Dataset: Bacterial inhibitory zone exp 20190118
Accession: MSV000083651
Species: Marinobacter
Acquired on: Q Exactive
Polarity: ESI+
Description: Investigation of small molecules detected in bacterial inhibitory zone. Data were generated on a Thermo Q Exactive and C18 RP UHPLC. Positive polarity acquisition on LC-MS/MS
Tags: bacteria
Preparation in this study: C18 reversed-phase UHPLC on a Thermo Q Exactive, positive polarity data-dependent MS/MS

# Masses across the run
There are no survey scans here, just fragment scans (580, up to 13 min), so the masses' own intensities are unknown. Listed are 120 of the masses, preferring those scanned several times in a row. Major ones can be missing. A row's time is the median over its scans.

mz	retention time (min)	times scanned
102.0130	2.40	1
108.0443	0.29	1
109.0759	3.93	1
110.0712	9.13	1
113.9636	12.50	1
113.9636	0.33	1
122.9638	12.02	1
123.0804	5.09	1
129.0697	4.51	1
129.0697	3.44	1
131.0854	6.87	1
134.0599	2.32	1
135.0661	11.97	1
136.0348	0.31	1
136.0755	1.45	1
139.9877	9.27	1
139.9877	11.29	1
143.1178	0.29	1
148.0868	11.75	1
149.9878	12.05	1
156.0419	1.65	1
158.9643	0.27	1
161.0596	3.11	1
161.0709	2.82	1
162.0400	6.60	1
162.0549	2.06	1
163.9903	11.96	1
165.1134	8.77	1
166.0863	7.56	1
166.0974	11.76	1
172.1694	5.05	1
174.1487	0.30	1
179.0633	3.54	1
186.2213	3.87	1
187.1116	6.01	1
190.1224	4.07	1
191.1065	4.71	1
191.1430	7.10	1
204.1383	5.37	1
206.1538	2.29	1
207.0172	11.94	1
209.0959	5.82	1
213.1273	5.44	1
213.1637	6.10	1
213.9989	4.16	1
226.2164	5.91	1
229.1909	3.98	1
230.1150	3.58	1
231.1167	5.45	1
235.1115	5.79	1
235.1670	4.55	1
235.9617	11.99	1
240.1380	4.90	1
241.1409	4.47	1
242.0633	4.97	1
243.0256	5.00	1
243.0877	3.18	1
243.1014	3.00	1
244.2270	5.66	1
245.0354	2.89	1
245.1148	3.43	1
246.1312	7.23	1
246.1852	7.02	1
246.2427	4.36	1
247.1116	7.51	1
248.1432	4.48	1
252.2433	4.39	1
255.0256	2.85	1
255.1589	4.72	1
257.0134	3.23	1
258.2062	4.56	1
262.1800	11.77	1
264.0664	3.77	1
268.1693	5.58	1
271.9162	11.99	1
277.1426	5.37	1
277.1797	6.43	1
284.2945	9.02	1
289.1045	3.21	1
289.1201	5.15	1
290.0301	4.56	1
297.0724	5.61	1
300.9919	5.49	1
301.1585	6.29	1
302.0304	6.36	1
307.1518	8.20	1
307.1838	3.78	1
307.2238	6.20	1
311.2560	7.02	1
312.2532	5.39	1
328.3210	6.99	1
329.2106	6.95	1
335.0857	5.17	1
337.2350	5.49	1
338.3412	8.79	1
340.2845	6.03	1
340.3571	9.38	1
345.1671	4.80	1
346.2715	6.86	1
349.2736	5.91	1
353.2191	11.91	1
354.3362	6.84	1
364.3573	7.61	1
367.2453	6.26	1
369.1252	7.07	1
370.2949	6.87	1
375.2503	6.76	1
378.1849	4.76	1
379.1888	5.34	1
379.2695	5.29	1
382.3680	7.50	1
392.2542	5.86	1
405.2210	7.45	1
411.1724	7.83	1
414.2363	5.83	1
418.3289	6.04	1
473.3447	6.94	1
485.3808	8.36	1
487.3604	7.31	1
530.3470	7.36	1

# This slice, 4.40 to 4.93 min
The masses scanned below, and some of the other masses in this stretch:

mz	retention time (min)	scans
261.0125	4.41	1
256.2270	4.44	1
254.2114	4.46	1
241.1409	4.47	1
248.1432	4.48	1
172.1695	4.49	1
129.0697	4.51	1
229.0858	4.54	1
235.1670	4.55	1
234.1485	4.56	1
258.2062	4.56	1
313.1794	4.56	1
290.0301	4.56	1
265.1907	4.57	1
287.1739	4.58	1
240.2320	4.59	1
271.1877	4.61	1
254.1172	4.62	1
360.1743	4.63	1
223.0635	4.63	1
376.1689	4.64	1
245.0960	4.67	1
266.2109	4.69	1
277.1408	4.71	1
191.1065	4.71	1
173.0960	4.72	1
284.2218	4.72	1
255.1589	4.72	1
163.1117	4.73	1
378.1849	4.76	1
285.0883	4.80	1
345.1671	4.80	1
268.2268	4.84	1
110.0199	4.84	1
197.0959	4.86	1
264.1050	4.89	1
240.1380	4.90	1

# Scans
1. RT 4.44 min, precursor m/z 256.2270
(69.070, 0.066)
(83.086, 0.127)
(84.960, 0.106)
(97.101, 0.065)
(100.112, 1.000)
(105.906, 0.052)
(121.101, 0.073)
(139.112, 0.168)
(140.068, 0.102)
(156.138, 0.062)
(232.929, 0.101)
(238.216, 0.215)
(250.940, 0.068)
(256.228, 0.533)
The ion is C15H30NO2+.
Assigned peaks:
256.228 precursor
238.216 C15H28NO+ (loss of H2O)
156.138 C9H18NO+ (loss of C6H12O)
139.112 C9H15O+ (loss of C6H15NO)
121.101 C9H13+
100.112 C6H14N+ (loss of C9H16O2)
97.101 C7H13+ (loss of C8H17NO2)
83.086 C6H11+ (loss of C9H19NO2)
69.070 C5H9+ (loss of C10H21NO2)

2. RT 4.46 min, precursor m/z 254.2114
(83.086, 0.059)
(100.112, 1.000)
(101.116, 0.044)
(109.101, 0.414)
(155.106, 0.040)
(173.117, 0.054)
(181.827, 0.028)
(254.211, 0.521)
The ion is C15H28NO2+.
Assigned peaks:
254.211 precursor
109.101 C8H13+ (loss of C7H15NO2)
100.112 C6H14N+ (loss of C9H14O2)
83.086 C6H11+ (loss of C9H17NO2)

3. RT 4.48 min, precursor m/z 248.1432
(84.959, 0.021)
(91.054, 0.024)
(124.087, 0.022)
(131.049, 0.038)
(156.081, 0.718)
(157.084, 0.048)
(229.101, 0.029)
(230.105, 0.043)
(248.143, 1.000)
Tentative composition C18H18N+.
Assigned peaks:
248.143 precursor
156.081 C11H10N+ (loss of C7H8)

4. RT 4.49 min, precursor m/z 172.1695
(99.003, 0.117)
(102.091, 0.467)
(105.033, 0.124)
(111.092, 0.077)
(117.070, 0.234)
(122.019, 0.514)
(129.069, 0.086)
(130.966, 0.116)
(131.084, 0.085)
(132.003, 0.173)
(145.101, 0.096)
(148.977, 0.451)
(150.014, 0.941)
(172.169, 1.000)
C10H22NO+; most likely C10H21NO as [M+H]+. No structure assigned. Some main peaks are unassigned, so the spectrum may be mixed.

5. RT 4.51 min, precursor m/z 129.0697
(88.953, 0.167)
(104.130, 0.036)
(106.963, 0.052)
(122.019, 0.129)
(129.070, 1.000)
Tentative composition C10H9+.

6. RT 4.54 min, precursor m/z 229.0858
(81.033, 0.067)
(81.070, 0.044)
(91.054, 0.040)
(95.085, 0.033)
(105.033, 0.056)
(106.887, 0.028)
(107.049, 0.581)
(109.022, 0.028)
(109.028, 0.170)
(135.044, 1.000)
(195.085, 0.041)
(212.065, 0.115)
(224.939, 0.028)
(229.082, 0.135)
The ion is C14H13O3+.
Assigned peaks:
135.044 C8H7O2+ (loss of C6H6O)
109.028 C6H5O2+ (loss of C8H8O)
107.049 C7H7O+ (loss of C7H6O2)
105.033 C7H5O+ (loss of C7H8O2)
91.054 C7H7+ (loss of C7H6O3)
81.070 C6H9+ (loss of C8H4O3)
81.033 C5H5O+ (loss of C9H8O2)

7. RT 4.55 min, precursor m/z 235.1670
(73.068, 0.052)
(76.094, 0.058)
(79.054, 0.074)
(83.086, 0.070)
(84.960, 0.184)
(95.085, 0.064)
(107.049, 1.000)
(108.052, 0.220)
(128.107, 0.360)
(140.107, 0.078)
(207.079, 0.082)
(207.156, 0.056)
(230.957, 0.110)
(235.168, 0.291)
Small ions: 95.085 C7H11+, 83.086 C6H11+. No confident formula. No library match.

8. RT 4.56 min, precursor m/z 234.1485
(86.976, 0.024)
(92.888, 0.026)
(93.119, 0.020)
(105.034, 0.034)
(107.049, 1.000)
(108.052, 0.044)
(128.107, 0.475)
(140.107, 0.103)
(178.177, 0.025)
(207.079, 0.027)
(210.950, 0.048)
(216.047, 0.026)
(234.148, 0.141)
The ion is C14H20NO2+.
Assigned peaks:
234.148 precursor
140.107 C8H14NO+ (loss of C6H6O)
128.107 C7H14NO+ (loss of C7H6O)
107.049 C7H7O+ (loss of C7H13NO)

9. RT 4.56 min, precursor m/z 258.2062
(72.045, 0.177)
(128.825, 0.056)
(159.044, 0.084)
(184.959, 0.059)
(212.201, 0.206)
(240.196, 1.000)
C14H28NO3+; most likely C14H27NO3 as [M+H]+. No structure assigned.
Assigned peaks:
240.196 C14H26NO2+ (loss of H2O)
212.201 C13H26NO+ (loss of CH2O2)
72.045 C3H6NO+ (loss of C11H22O2)

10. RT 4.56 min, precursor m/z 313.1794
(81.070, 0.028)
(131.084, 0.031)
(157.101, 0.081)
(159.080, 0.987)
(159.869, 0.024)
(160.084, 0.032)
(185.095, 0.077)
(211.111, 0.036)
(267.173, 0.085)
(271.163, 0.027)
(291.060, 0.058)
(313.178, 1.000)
C20H25O3+; most likely C20H24O3 as [M+H]+. No structure assigned. Likely class: Prenol lipids.
Assigned peaks:
313.178 precursor
267.173 C19H23O+ (loss of CH2O2)
185.095 C13H13O+ (loss of C7H12O2)
159.080 C11H11O+ (loss of C9H14O2)
157.101 C12H13+ (loss of C8H12O3)
Candidates, with the chance of each:
C=C(C)c1ccc2c(c1)C(=O)CC1C(C)(C(=O)O)CCCC21C as [M+H]+ (in silico): 0.09
15-Hydroxy-7-oxodehydroabietic acid, CC(C)(O)c1ccc2c(c1)C(=O)CC1C(C)(C(=O)O)CCCC21C as [M+H-H2O]+: 0.08
other: 0.83

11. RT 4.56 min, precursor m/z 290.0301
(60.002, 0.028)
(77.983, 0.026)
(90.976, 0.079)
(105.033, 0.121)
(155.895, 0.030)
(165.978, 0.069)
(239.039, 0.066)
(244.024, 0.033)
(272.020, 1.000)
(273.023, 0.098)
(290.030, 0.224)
Neutral losses: H2O to 272.020. Ranked ion formulas (unconfirmed): C14H12NO2S2+ 0.81. The first would be C14H11NO2S2 as [M+H]+. Under C14H12NO2S2+: assigned ions: 272.020 C14H10NOS2+, 165.978 C7H4NS2+, 105.033 C7H5O+. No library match.

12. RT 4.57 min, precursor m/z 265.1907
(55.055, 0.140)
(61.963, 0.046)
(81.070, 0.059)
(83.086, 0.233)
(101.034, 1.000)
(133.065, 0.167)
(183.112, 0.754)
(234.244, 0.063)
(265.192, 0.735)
The ion is C15H25N2O2+.
Assigned peaks:
265.192 precursor
183.112 C9H15N2O2+ (loss of C6H10)
133.065 C9H9O+ (loss of C6H16N2O)
101.034 C3H5N2O2+ (loss of C12H20)
83.086 C6H11+ (loss of C9H14N2O2)
81.070 C6H9+ (loss of C9H16N2O2)
55.055 C4H7+

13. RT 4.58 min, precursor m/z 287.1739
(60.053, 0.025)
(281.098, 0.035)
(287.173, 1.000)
Tentative composition C15H24N2NaO2+. Another ion of the same compound would help confirm this.

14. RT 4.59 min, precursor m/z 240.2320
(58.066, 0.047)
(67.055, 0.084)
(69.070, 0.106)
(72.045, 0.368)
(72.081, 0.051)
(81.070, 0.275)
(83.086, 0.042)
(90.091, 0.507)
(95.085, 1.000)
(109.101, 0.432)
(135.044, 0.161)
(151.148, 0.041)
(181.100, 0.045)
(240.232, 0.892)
The ion is C15H30NO+.
Assigned peaks:
240.232 precursor
151.148 C11H19+ (loss of C4H11NO)
109.101 C8H13+ (loss of C7H17NO)
95.085 C7H11+ (loss of C8H19NO)
90.091 C4H12NO+ (loss of C11H18)
83.086 C6H11+ (loss of C9H19NO)
81.070 C6H9+ (loss of C9H21NO)
72.081 C4H10N+ (loss of C11H20O)
72.045 C3H6NO+ (loss of C12H24)
69.070 C5H9+ (loss of C10H21NO)
67.055 C5H7+ (loss of C10H23NO)
58.066 C3H8N+ (loss of C12H22O)

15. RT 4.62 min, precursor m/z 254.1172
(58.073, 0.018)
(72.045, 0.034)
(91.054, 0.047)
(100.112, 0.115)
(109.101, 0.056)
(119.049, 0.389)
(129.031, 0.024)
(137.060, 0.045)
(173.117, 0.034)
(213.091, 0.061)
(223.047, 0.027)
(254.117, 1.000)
The ion is C16H16NO2+.
Assigned peaks:
254.117 precursor
213.091 C14H13O2+ (loss of C2H3N)
137.060 C8H9O2+ (loss of C8H7N)
119.049 C8H7O+ (loss of C8H9NO)
91.054 C7H7+ (loss of C9H9NO2)
72.045 C3H6NO+ (loss of C13H10O)

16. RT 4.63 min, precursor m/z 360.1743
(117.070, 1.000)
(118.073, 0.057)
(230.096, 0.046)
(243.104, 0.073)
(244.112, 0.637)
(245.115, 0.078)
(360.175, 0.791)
Tentative composition C27H22N+.
Assigned peaks:
360.175 precursor
244.112 C18H14N+ (loss of C9H8)
230.096 C17H12N+ (loss of C10H10)
117.070 C9H9+

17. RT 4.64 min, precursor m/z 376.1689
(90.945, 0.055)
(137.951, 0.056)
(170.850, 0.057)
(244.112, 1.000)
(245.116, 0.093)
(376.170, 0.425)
Ranked ion formulas (unconfirmed): C19H26N3O3S+ 0.42. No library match.

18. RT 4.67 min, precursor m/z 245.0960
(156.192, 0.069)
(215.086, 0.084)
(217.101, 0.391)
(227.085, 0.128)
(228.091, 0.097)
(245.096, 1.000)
The ion is C18H13O+.
Assigned peaks:
245.096 precursor
227.085 C18H11+ (loss of H2O)
217.101 C17H13+ (loss of CO)
215.086 C17H11+ (loss of CH2O)

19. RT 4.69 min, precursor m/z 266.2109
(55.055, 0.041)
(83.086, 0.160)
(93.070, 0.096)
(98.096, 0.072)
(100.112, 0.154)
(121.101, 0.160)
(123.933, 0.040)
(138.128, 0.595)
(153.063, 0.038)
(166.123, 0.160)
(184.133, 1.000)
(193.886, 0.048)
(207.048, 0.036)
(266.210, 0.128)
The ion is C16H28NO2+.
Assigned peaks:
266.210 precursor
184.133 C10H18NO2+ (loss of C6H10)
166.123 C10H16NO+ (loss of C6H12O)
138.128 C9H16N+ (loss of C7H12O2)
121.101 C9H13+ (loss of C7H15NO2)
100.112 C6H14N+ (loss of C10H14O2)
98.096 C6H12N+ (loss of C10H16O2)
93.070 C7H9+ (loss of C9H19NO2)
83.086 C6H11+ (loss of C10H17NO2)
55.055 C4H7+
Candidates for C16H27NO2 [M+H]+, with the chance of each:
O=C(O)C1(NC2CCCCC2)CCCC(C2CC2)C1: 0.16
CC1=CC(C)CC(C(NC2CCCCC2)C(=O)O)C1: 0.04
other: 0.80

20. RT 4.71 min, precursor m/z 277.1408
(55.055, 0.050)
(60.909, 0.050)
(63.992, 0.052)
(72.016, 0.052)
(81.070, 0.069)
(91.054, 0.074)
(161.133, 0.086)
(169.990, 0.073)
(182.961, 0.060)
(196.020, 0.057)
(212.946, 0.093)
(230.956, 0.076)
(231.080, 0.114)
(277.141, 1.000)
The ion is C14H22NaO4+. Another ion of the same compound would help confirm this.

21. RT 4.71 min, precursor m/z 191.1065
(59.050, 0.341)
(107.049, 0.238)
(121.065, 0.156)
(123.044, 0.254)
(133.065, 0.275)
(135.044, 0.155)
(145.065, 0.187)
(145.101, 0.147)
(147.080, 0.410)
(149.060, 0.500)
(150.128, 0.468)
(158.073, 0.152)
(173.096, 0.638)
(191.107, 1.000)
The ion is C12H15O2+.
Assigned peaks:
191.107 precursor
173.096 C12H13O+ (loss of H2O)
158.073 C11H10O+•
149.060 C9H9O2+ (loss of C3H6)
147.080 C10H11O+ (loss of C2H4O)
145.101 C11H13+ (loss of CH2O2)
145.065 C10H9O+ (loss of C2H6O)
135.044 C8H7O2+ (loss of C4H8)
133.065 C9H9O+ (loss of C3H6O)
123.044 C7H7O2+ (loss of C5H8)
121.065 C8H9O+ (loss of C4H6O)
107.049 C7H7O+ (loss of C5H8O)
59.050 C3H7O+ (loss of C9H8O)
Candidates for C12H14O2 [M+H]+, with the chance of each:
CC12CCC(Cc3ccc(O)cc31)O2: 0.07
1a,2,2-trimethyl-7bH-oxireno[2,3-c]chromene, CC1(C)Oc2ccccc2C2OC21C: 0.04
CC12CCC(Cc3cc(O)ccc31)O2: 0.03
other: 0.86

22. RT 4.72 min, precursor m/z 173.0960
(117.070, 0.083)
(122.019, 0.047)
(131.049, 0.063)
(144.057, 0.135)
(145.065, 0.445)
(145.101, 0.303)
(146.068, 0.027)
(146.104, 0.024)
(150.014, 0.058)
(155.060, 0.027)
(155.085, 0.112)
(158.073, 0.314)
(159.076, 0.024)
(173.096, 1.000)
The ion is C12H13O+.
Assigned peaks:
173.096 precursor
158.073 C11H10O+•
155.085 C12H11+ (loss of H2O)
145.101 C11H13+ (loss of CO)
145.065 C10H9O+ (loss of C2H4)
144.057 C10H8O+•
131.049 C9H7O+ (loss of C3H6)
117.070 C9H9+ (loss of C3H4O)

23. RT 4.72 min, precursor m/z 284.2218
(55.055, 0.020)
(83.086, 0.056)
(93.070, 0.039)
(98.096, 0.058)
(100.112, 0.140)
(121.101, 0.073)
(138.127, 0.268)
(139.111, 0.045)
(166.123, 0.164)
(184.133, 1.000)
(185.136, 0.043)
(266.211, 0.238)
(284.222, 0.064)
C16H30NO3+; most likely C16H29NO3 as [M+H]+. No structure assigned.
Assigned peaks:
284.222 precursor
266.211 C16H28NO2+ (loss of H2O)
184.133 C10H18NO2+ (loss of C6H12O)
166.123 C10H16NO+ (loss of C6H14O2)
139.111 C9H15O+ (loss of C7H15NO2)
138.127 C9H16N+ (loss of C7H14O3)
121.101 C9H13+ (loss of C7H17NO3)
100.112 C6H14N+ (loss of C10H16O3)
98.096 C6H12N+ (loss of C10H18O3)
83.086 C6H11+
Candidates for C16H29NO3 [M+H]+, with the chance of each:
O=C(O)CCCCCCCCC(=O)NC1CCCCC1 (in silico): 0.19
other: 0.81

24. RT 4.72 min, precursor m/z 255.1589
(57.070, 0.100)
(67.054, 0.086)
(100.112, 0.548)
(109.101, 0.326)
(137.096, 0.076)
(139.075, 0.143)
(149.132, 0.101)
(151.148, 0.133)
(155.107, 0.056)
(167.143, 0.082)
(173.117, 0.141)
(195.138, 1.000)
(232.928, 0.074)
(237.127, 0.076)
C14H23O4+; most likely C14H22O4 as [M+H]+. No structure assigned.
Assigned peaks:
195.138 C12H19O2+ (loss of C2H4O2)
173.117 C9H17O3+ (loss of C5H6O)
167.143 C11H19O+ (loss of C3H4O3)
155.107 C9H15O2+ (loss of C5H8O2)
151.148 C11H19+ (loss of C3H4O4)
149.132 C11H17+ (loss of C3H6O4)
139.075 C8H11O2+ (loss of C6H12O2)
137.096 C9H13O+ (loss of C5H10O3)
109.101 C8H13+ (loss of C6H10O4)
67.054 C5H7+ (loss of C9H16O4)
57.070 C4H9+ (loss of C10H14O4)

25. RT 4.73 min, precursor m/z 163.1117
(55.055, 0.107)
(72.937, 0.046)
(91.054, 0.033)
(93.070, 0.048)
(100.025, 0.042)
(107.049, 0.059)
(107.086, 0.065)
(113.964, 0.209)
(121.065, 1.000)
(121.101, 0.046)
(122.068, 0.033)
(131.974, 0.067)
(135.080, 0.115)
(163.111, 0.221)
C11H15O+; most likely C11H14O as [M+H]+. No structure assigned.
Assigned peaks:
163.111 precursor
135.080 C9H11O+ (loss of C2H4)
121.101 C9H13+ (loss of C2H2O)
121.065 C8H9O+ (loss of C3H6)
107.086 C8H11+ (loss of C3H4O)
107.049 C7H7O+ (loss of C4H8)
93.070 C7H9+ (loss of C4H6O)
55.055 C4H7+ (loss of C7H8O)

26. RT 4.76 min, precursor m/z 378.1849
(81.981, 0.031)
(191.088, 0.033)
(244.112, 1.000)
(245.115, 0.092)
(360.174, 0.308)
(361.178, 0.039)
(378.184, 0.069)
C27H24NO+; most likely C27H23NO as [M+H]+. No structure assigned.
Assigned peaks:
378.184 precursor
360.174 C27H22N+ (loss of H2O)
244.112 C18H14N+ (loss of C9H10O)

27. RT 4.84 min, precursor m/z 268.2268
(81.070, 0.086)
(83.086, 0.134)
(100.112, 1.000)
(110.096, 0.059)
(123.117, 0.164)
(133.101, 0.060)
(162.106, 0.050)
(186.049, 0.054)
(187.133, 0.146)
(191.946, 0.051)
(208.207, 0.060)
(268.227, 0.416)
The ion is C16H30NO2+.
Assigned peaks:
268.227 precursor
208.207 C14H26N+ (loss of C2H4O2)
133.101 C10H13+
123.117 C9H15+ (loss of C7H15NO2)
110.096 C7H12N+ (loss of C9H18O2)
100.112 C6H14N+ (loss of C10H16O2)
83.086 C6H11+ (loss of C10H19NO2)
81.070 C6H9+ (loss of C10H21NO2)

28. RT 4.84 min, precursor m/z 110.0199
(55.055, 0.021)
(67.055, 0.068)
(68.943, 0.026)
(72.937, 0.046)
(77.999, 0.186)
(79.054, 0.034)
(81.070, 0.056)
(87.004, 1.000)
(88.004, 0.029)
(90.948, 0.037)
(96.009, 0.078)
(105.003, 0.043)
No confident formula. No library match.

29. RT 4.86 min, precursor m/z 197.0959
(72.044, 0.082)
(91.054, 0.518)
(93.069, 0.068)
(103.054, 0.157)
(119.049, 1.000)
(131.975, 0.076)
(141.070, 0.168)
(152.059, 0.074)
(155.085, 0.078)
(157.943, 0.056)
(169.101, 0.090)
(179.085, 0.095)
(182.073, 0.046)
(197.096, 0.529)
The ion is C14H13O+.
Assigned peaks:
197.096 precursor
179.085 C14H11+ (loss of H2O)
169.101 C13H13+ (loss of CO)
155.085 C12H11+ (loss of C2H2O)
141.070 C11H9+ (loss of C3H4O)
119.049 C8H7O+ (loss of C6H6)
103.054 C8H7+ (loss of C6H6O)
93.069 C7H9+ (loss of C7H4O)
91.054 C7H7+ (loss of C7H6O)
Candidates for C14H12O [M+H]+, with the chance of each:
stilben-4-ol, Oc1ccc(C=Cc2ccccc2)cc1: 0.16
2-[(E)-2-phenylethenyl]phenol, Oc1ccccc1C=Cc1ccccc1: 0.05
3-[(E)-2-phenylethenyl]phenol, Oc1cccc(C=Cc2ccccc2)c1: 0.03
other: 0.76

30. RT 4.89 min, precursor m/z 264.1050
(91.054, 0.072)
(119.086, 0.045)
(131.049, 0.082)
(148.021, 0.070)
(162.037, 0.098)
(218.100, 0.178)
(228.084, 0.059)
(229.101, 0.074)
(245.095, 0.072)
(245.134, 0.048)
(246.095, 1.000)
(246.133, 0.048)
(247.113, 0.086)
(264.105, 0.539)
C14H18NO2S+; most likely C14H17NO2S as [M+H]+. No structure assigned.
Assigned peaks:
264.105 precursor
246.095 C14H16NOS+ (loss of H2O)
228.084 C14H14NS+ (loss of 2 H2O)
218.100 C13H16NS+ (loss of CH2O2)
162.037 C9H8NS+ (loss of C5H10O2)
148.021 C8H6NS+ (loss of C6H12O2)
131.049 C9H7O+ (loss of C5H11NOS)
119.086 C9H11+ (loss of C5H7NO2S)
91.054 C7H7+ (loss of C7H11NO2S)
Candidates for C14H17NO2S [M+H]+, with the chance of each:
7-(1,3-benzothiazol-2-yl)heptanoic acid, O=C(O)CCCCCCc1nc2ccccc2s1 (in silico): 0.22
other: 0.78

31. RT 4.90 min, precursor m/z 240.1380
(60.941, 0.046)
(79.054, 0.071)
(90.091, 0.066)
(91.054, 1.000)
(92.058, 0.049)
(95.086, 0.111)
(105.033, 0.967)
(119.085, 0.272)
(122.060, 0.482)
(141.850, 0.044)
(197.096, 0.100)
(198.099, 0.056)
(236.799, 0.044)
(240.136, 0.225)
Tentatively N-[(2R)-1-phenylpropan-2-yl]benzamide, CC(Cc1ccccc1)NC(=O)c1ccccc1 (C16H17NO, [M+H]+). Likely class: Benzene and substituted derivatives.
Assigned peaks:
240.136 precursor
197.096 C14H13O+ (loss of C2H5N)
122.060 C7H8NO+ (loss of C9H10)
119.085 C9H11+ (loss of C7H7NO)
105.033 C7H5O+ (loss of C9H13N)
95.086 C7H11+ (loss of C9H7NO)
91.054 C7H7+ (loss of C9H11NO)
90.091 C4H12NO+ (loss of C12H6)
79.054 C6H7+ (loss of C10H11NO)
Candidates for C16H17NO [M+H]+, with the chance of each:
N-[(2R)-1-phenylpropan-2-yl]benzamide, CC(Cc1ccccc1)NC(=O)c1ccccc1: 0.69
other: 0.31

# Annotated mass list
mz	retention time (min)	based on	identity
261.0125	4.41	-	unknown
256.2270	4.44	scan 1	C15H30NO2+
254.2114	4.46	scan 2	C15H28NO2+
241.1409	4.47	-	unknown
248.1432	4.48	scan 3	tentatively C18H18N+
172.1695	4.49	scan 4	probably C10H21NO [M+H]+ (the spectrum may be mixed)
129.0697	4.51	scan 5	tentatively C10H9+
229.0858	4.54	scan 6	C14H13O3+
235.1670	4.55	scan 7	unknown
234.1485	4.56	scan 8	C14H20NO2+
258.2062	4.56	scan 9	probably C14H27NO3 [M+H]+
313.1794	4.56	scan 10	probably C20H24O3 [M+H]+
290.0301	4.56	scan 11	unknown
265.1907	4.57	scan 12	C15H25N2O2+
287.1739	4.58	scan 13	tentatively C15H24N2NaO2+
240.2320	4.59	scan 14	C15H30NO+
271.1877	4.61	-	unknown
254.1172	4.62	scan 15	C16H16NO2+
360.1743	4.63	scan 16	tentatively C27H22N+
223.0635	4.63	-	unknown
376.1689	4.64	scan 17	unknown
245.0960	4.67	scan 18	C18H13O+
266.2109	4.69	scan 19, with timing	probably [M+H-H2O]+ of the molecule that gives 284.2218 (C16H29NO3)
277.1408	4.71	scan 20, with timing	probably [M+Na]+ of the molecule that gives 255.1589 (C14H22O4)
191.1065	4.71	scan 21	C12H15O2+
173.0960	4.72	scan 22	C12H13O+
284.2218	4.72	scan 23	probably C16H29NO3 [M+H]+
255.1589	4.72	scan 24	probably C14H22O4 [M+H]+
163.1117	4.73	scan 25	probably C11H14O [M+H]+
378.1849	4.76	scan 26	probably C27H23NO [M+H]+
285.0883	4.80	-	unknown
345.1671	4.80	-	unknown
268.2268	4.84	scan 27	C16H30NO2+
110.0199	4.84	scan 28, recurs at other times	unknown (perhaps background, or a peak's tail)
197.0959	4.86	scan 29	C14H13O+
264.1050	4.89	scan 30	probably C14H17NO2S [M+H]+
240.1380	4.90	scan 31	tentatively N-[(2R)-1-phenylpropan-2-yl]benzamide, C16H17NO [M+H]+

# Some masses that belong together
- At 4.72 min, 2 masses probably come from one molecule, C16H29NO3: 284.2218 [M+H]+ and 266.2109 [M+H-H2O]+.
- At 4.72 min, 2 masses probably come from one molecule, C14H22O4: 255.1589 [M+H]+ and 277.1408 [M+Na]+.